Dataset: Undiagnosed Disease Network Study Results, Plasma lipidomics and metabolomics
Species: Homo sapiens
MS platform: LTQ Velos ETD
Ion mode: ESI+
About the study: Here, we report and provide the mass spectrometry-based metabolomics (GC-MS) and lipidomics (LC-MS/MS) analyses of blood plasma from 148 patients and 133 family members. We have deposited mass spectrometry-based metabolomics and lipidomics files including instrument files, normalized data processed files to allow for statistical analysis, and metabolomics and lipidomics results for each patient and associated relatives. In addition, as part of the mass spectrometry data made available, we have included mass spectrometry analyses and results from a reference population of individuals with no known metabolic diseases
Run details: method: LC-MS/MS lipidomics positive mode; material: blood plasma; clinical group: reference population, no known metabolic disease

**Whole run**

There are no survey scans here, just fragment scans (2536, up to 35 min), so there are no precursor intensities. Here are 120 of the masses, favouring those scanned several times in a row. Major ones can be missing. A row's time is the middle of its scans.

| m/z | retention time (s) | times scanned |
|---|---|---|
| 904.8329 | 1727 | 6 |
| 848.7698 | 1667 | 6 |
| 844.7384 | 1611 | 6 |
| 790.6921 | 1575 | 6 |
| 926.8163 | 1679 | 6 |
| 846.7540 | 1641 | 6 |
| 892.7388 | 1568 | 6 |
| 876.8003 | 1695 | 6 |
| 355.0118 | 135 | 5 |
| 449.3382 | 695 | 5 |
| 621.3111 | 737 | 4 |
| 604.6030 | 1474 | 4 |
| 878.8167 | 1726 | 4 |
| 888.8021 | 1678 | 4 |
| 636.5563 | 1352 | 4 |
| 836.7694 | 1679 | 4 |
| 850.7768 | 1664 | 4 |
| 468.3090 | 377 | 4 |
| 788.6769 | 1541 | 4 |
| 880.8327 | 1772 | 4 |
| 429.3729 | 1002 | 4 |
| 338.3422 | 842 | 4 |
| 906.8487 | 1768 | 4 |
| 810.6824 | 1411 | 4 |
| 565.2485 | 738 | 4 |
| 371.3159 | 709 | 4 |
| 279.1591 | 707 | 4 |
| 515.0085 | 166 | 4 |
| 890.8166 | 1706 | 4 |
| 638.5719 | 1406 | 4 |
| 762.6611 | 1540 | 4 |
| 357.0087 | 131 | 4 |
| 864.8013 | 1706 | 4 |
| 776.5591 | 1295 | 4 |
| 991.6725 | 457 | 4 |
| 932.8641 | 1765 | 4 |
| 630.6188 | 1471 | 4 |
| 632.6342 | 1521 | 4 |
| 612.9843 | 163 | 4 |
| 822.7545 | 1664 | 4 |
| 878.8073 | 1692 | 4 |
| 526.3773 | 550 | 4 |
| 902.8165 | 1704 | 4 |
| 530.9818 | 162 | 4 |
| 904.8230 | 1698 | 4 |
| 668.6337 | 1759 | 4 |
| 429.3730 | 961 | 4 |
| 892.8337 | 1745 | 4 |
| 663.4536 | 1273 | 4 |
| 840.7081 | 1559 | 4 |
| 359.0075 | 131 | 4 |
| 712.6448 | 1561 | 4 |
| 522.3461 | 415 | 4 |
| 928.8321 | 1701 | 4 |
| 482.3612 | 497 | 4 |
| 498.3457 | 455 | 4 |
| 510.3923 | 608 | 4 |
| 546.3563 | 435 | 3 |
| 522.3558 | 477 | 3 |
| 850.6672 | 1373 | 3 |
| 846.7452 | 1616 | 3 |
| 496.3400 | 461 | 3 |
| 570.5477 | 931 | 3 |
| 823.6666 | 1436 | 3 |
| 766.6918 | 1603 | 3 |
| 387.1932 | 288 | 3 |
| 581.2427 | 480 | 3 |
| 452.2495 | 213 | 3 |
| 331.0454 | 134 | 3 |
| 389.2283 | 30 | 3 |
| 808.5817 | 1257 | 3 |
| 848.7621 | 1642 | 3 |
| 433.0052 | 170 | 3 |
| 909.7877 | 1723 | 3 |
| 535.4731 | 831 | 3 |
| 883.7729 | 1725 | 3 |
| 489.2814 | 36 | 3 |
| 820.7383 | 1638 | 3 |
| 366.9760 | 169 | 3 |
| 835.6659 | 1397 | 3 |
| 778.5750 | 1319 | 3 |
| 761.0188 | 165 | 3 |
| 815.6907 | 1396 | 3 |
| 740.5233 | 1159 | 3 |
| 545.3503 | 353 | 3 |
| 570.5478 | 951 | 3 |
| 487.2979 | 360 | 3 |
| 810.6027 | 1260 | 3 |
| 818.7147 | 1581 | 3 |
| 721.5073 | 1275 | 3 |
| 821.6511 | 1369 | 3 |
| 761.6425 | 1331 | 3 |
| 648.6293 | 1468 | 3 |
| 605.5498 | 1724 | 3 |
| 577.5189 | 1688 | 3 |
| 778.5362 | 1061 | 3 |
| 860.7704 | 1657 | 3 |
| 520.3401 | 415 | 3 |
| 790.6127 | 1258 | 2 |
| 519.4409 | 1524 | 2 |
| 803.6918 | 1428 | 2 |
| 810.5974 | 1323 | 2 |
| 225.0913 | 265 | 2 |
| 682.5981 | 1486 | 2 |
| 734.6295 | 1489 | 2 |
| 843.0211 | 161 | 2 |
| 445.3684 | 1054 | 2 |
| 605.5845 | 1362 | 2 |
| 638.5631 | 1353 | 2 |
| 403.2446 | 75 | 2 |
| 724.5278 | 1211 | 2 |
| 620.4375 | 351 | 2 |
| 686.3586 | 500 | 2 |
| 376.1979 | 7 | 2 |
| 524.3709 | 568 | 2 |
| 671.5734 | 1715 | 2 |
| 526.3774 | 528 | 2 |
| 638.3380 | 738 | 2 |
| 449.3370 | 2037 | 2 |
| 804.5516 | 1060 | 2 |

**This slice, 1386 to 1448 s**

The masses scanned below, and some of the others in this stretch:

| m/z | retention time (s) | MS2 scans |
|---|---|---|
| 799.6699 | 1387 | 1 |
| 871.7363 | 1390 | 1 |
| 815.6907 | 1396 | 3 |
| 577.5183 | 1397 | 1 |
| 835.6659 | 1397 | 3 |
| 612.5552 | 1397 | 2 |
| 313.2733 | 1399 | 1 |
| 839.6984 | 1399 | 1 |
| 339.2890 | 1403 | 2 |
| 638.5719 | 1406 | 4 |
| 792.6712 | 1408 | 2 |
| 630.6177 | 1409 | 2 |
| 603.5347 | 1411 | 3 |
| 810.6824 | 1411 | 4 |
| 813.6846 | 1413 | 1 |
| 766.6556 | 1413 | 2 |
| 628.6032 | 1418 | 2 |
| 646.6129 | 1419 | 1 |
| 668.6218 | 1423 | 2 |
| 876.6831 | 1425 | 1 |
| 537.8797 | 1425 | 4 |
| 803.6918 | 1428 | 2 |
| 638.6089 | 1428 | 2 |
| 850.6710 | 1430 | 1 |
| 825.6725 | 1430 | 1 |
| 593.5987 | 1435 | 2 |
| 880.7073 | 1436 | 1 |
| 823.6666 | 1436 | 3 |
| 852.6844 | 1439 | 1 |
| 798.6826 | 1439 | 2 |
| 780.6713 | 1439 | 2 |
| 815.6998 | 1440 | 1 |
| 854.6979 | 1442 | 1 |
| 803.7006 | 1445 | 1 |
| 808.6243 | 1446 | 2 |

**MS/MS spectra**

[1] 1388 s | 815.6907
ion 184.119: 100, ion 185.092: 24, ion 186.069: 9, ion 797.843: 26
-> Tentative composition C47H94N2O6P+. What was isolated is the M+2 isotope of that ion.

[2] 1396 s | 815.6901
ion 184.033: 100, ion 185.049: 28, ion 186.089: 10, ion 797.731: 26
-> Tentative composition C47H94N2O6P+. What was isolated is the M+2 isotope of that ion.

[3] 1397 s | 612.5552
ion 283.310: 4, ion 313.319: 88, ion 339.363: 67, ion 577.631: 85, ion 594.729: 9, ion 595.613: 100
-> Ion formula C37H74NO5+; adduct and structure open. A better scan would help confirm this. Much of the strong signal is not assigned to this ion.

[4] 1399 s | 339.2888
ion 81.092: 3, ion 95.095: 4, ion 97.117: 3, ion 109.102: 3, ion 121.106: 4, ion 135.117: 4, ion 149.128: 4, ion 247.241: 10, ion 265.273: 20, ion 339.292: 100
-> Small ions: 135.117 C10H15+. No confident formula. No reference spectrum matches.

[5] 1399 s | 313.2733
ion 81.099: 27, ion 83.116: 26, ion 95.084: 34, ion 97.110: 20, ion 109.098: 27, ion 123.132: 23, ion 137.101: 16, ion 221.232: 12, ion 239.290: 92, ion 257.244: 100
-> Ion formula C19H37O3+; adduct and structure open. A better scan would help confirm this.

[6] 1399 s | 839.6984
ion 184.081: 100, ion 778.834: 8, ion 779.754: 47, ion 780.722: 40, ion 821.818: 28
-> Tentative composition C49H96N2O6P+. A better scan would help confirm this.

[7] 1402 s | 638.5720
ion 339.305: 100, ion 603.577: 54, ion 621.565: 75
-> Tentative composition C39H76NO5+. A better scan would help confirm this.

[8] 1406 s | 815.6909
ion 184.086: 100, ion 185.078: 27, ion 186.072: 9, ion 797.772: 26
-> A weak lead: SM 42:2;O2, C47H93N2O6P, [M+H]+. What was isolated is the M+2 isotope of that ion.

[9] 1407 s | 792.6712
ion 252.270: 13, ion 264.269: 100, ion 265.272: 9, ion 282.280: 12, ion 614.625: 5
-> Likely the lipid HexCer 42:2;O2 (C48H91NO8, [M+H-H2O]+).
Peaks:
252.270 C17H34N+
264.269 C18H34N+
282.280 C18H36NO+
614.625 C42H80NO+

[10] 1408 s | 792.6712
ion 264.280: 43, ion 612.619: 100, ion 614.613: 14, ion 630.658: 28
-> A weak lead: HexCer 42:2;O2, C48H91NO8, [M+H-H2O]+.
Peaks:
612.619 C43H80O+•
630.658 C43H84NO+

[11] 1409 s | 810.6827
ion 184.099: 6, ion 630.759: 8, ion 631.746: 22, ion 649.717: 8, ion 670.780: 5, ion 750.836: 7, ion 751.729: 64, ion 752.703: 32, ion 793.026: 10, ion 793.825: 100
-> Ion formula C48H92NO8+; adduct and structure open. A better scan would help confirm this. Much of the strong signal is not assigned to this ion.

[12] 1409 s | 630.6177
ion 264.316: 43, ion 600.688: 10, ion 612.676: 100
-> Ion formula C42H80NO2+; adduct and structure open. A better scan would help confirm this. Much of the strong signal is not assigned to this ion.

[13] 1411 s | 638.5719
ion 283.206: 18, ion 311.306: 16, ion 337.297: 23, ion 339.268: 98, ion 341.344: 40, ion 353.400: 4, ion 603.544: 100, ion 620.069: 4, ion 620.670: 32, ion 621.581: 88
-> Tentative composition C39H76NO5+.

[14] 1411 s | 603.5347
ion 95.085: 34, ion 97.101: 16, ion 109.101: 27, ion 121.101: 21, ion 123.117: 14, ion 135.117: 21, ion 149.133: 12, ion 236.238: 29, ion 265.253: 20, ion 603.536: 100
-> C39H71O4+; most likely C39H72O5 as [M+H-H2O]+. No structure assigned.
Peaks:
95.085 C7H11+
97.101 C7H13+
109.101 C8H13+
121.101 C9H13+
123.117 C9H15+
135.117 C10H15+
149.133 C11H17+
265.253 C18H33O+
603.536 C39H71O4+ (precursor)

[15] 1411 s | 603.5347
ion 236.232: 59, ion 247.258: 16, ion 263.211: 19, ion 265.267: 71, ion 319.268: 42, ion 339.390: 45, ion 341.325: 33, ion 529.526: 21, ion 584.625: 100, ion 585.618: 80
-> Tentative composition C39H71O4+.

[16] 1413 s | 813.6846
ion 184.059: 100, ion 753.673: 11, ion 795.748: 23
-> Tentative composition C47H94N2O6P+. A better scan would help confirm this.

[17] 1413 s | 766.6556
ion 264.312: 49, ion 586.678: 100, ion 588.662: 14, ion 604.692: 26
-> Ion formula C46H88NO7+; adduct and structure open. A better scan would help confirm this. Much of the strong signal is not assigned to this ion.

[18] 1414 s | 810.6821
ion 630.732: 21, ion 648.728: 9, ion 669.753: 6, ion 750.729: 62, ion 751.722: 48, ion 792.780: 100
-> Tentative composition C48H92NO8+. A better scan would help confirm this. Much of the strong signal is not assigned to this ion.

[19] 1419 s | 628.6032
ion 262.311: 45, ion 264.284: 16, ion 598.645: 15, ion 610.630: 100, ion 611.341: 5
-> Likely inorganic or metal-containing ion.

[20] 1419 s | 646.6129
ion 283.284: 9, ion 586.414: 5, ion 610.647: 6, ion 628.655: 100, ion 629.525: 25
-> Ion formula C42H80NO3+; adduct and structure open. A better scan would help confirm this. Much of the strong signal is not assigned to this ion.

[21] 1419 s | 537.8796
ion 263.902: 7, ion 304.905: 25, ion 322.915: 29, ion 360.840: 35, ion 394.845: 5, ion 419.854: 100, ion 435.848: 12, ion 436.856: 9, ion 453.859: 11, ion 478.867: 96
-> Likely inorganic or metal-containing ion.

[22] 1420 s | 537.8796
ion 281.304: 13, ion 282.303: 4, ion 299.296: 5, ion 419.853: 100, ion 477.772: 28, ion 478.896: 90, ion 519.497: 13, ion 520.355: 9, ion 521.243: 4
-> Likely inorganic or metal-containing ion.

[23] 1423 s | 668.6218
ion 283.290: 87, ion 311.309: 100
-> Tentative composition C41H82NO5+. A better scan would help confirm this.

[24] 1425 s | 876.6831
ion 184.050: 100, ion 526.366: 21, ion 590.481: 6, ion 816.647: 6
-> Likely the lipid PC O-44:6 (C52H94NO7P, [M+H]+). A better scan would help confirm this.
Peaks:
526.366 C29H53NO5P+

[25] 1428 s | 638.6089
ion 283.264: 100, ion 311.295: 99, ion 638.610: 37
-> Tentative composition C40H80NO4+.
Peaks:
283.264 C18H35O2+
311.295 C20H39O2+
638.610 C40H80NO4+ (precursor)

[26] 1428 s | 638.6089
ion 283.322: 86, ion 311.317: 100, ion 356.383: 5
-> Tentative composition C40H80NO4+. A better scan would help confirm this.

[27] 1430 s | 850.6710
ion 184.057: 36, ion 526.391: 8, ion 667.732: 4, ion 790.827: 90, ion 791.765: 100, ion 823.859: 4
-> Tentative composition C50H93NO7P+. A better scan would help confirm this. Much of the strong signal is not assigned to this ion.

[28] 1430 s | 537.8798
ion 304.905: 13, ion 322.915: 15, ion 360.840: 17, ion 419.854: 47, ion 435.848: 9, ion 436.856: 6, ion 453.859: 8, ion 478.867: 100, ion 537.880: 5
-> Likely inorganic or metal-containing ion.

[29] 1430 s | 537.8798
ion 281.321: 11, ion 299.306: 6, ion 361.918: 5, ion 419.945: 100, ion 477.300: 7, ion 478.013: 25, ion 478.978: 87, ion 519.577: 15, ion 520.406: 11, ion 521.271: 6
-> Likely inorganic or metal-containing ion. A better scan would help confirm this.

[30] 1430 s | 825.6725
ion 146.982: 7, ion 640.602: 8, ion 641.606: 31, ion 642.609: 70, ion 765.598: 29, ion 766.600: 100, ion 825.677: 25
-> Tentative composition C46H93N2NaO6P+. What was isolated is the M+2 isotope of that ion.

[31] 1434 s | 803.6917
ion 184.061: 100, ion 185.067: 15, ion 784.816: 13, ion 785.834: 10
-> Tentative composition C46H94N2O6P+. What was isolated is the M+2 isotope of that ion.

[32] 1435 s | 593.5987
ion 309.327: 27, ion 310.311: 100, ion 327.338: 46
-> [M+H]+ of C38H76N2O2; probably CCCCCCCCCCCCCCCCCC(=O)NCCNC(=O)CCCCCCCCCCCCCCCCC or a near isomer.
Peaks:
309.327 C20H41N2+
310.311 C20H40NO+
327.338 C20H43N2O+

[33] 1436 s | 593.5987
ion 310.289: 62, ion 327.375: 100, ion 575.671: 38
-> Tentative composition C38H77N2O2+. A better scan would help confirm this.

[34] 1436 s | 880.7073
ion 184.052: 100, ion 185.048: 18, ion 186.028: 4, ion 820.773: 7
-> A weak lead: PC O-44:5, C52H96NO7P, [M+H]+. What was isolated is the M+2 isotope of that ion.

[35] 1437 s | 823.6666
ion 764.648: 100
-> Ion formula C46H93N2NaO6P+; adduct and structure open. A better scan would help confirm this.

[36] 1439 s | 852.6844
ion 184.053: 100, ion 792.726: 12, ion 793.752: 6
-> Likely the lipid PC O-42:4 (C50H94NO7P, [M+H]+). A better scan would help confirm this.

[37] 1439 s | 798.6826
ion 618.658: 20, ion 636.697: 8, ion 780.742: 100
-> Ion formula C47H92NO8+; adduct and structure open. A better scan would help confirm this. Much of the strong signal is not assigned to this ion.

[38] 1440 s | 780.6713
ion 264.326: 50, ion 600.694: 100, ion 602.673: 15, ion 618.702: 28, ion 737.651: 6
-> Ion formula C47H90NO7+; adduct and structure open. A better scan would help confirm this. Much of the strong signal is not assigned to this ion.

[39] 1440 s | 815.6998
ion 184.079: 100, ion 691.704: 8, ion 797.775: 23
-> Ion formula C47H96N2O6P+; adduct and structure open. A better scan would help confirm this. Much of the strong signal is not assigned to this ion.

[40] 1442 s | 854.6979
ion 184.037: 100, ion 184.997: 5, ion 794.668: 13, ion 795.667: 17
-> Tentative composition C50H97NO7P+. A better scan would help confirm this.
Peaks:
184.037 C4H11NO5P+

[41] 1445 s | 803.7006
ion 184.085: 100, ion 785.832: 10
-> C46H96N2O6P+; most likely C46H95N2O6P as [M+H]+. No structure assigned. A better scan would help confirm this.
Peaks:
184.085 C8H12N2O3+•

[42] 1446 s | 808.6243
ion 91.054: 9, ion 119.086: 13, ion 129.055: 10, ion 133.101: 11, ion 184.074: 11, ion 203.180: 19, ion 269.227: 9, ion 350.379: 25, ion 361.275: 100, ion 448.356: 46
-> Ion formula C47H87NO7P+; adduct and structure open.
Peaks:
91.054 C7H7+
119.086 C9H11+
129.055 C6H9O3+
133.101 C10H13+
184.074 C5H15NO4P+
203.180 C15H23+
269.227 C20H29+
350.379 C24H48N+
361.275 C23H37O3+
448.356 C24H51NO4P+

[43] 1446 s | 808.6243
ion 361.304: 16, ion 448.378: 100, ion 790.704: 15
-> Ion formula C47H87NO7P+; adduct and structure open. A better scan would help confirm this.
Peaks:
448.378 C28H50NO3+

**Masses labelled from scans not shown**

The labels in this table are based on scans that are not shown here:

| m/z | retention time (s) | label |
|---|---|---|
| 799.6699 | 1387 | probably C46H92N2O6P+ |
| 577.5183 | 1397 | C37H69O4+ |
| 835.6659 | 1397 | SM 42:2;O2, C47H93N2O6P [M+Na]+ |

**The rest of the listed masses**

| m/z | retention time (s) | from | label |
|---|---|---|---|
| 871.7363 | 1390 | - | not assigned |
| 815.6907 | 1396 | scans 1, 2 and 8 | perhaps an isotope peak of C47H94N2O6P+ |
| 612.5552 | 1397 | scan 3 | probably C37H74NO5+ (the spectrum may be mixed) |
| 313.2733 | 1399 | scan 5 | probably C19H37O3+ |
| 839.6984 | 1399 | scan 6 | tentatively C49H96N2O6P+ |
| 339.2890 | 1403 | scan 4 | not assigned |
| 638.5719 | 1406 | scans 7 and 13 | tentatively C39H76NO5+ |
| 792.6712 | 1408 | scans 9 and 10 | likely HexCer 42:2;O2, C48H91NO8 [M+H-H2O]+ |
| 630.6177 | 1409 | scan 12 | probably C42H80NO2+ (the spectrum may be mixed) |
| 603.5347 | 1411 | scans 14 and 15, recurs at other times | probably C39H72O5 [M+H-H2O]+ (perhaps background, or a peak's tail) |
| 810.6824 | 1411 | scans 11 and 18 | probably C48H92NO8+ (the spectrum may be mixed) |
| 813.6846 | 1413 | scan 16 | tentatively C47H94N2O6P+ |
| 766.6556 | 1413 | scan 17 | probably C46H88NO7+ (the spectrum may be mixed) |
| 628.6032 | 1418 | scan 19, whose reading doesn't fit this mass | not assigned |
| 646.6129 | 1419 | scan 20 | probably C42H80NO3+ (the spectrum may be mixed) |
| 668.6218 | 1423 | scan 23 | tentatively C41H82NO5+ |
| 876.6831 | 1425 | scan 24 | likely PC O-44:6, C52H94NO7P [M+H]+ |
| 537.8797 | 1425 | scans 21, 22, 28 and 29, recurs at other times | probably an inorganic or metal-containing ion (perhaps background, or a peak's tail) |
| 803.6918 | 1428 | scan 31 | perhaps an isotope peak of C46H94N2O6P+ |
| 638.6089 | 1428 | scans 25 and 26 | tentatively C40H80NO4+ |
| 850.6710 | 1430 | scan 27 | tentatively C50H93NO7P+ (the spectrum may be mixed) |
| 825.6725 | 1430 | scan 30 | perhaps an isotope peak of C46H93N2NaO6P+ |
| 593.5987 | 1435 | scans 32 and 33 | likely CCCCCCCCCCCCCCCCCC(=O)NCCNC(=O)CCCCCCCCCCCCCCCCC or an isomer, C38H76N2O2 [M+H]+, usually a lab contaminant |
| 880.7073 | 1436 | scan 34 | perhaps an isotope peak of C52H97NO7P+ |
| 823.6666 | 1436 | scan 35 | probably C46H93N2NaO6P+ |
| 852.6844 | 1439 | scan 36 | likely PC O-42:4, C50H94NO7P [M+H]+ |
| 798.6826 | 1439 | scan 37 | probably C47H92NO8+ (the spectrum may be mixed) |
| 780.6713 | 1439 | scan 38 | probably C47H90NO7+ (the spectrum may be mixed) |
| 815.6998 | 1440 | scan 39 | probably C47H96N2O6P+ (the spectrum may be mixed) |
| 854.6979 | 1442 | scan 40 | tentatively C50H97NO7P+ |
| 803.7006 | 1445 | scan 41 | probably C46H95N2O6P [M+H]+ |
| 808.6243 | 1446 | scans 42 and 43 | C47H87NO7P+ |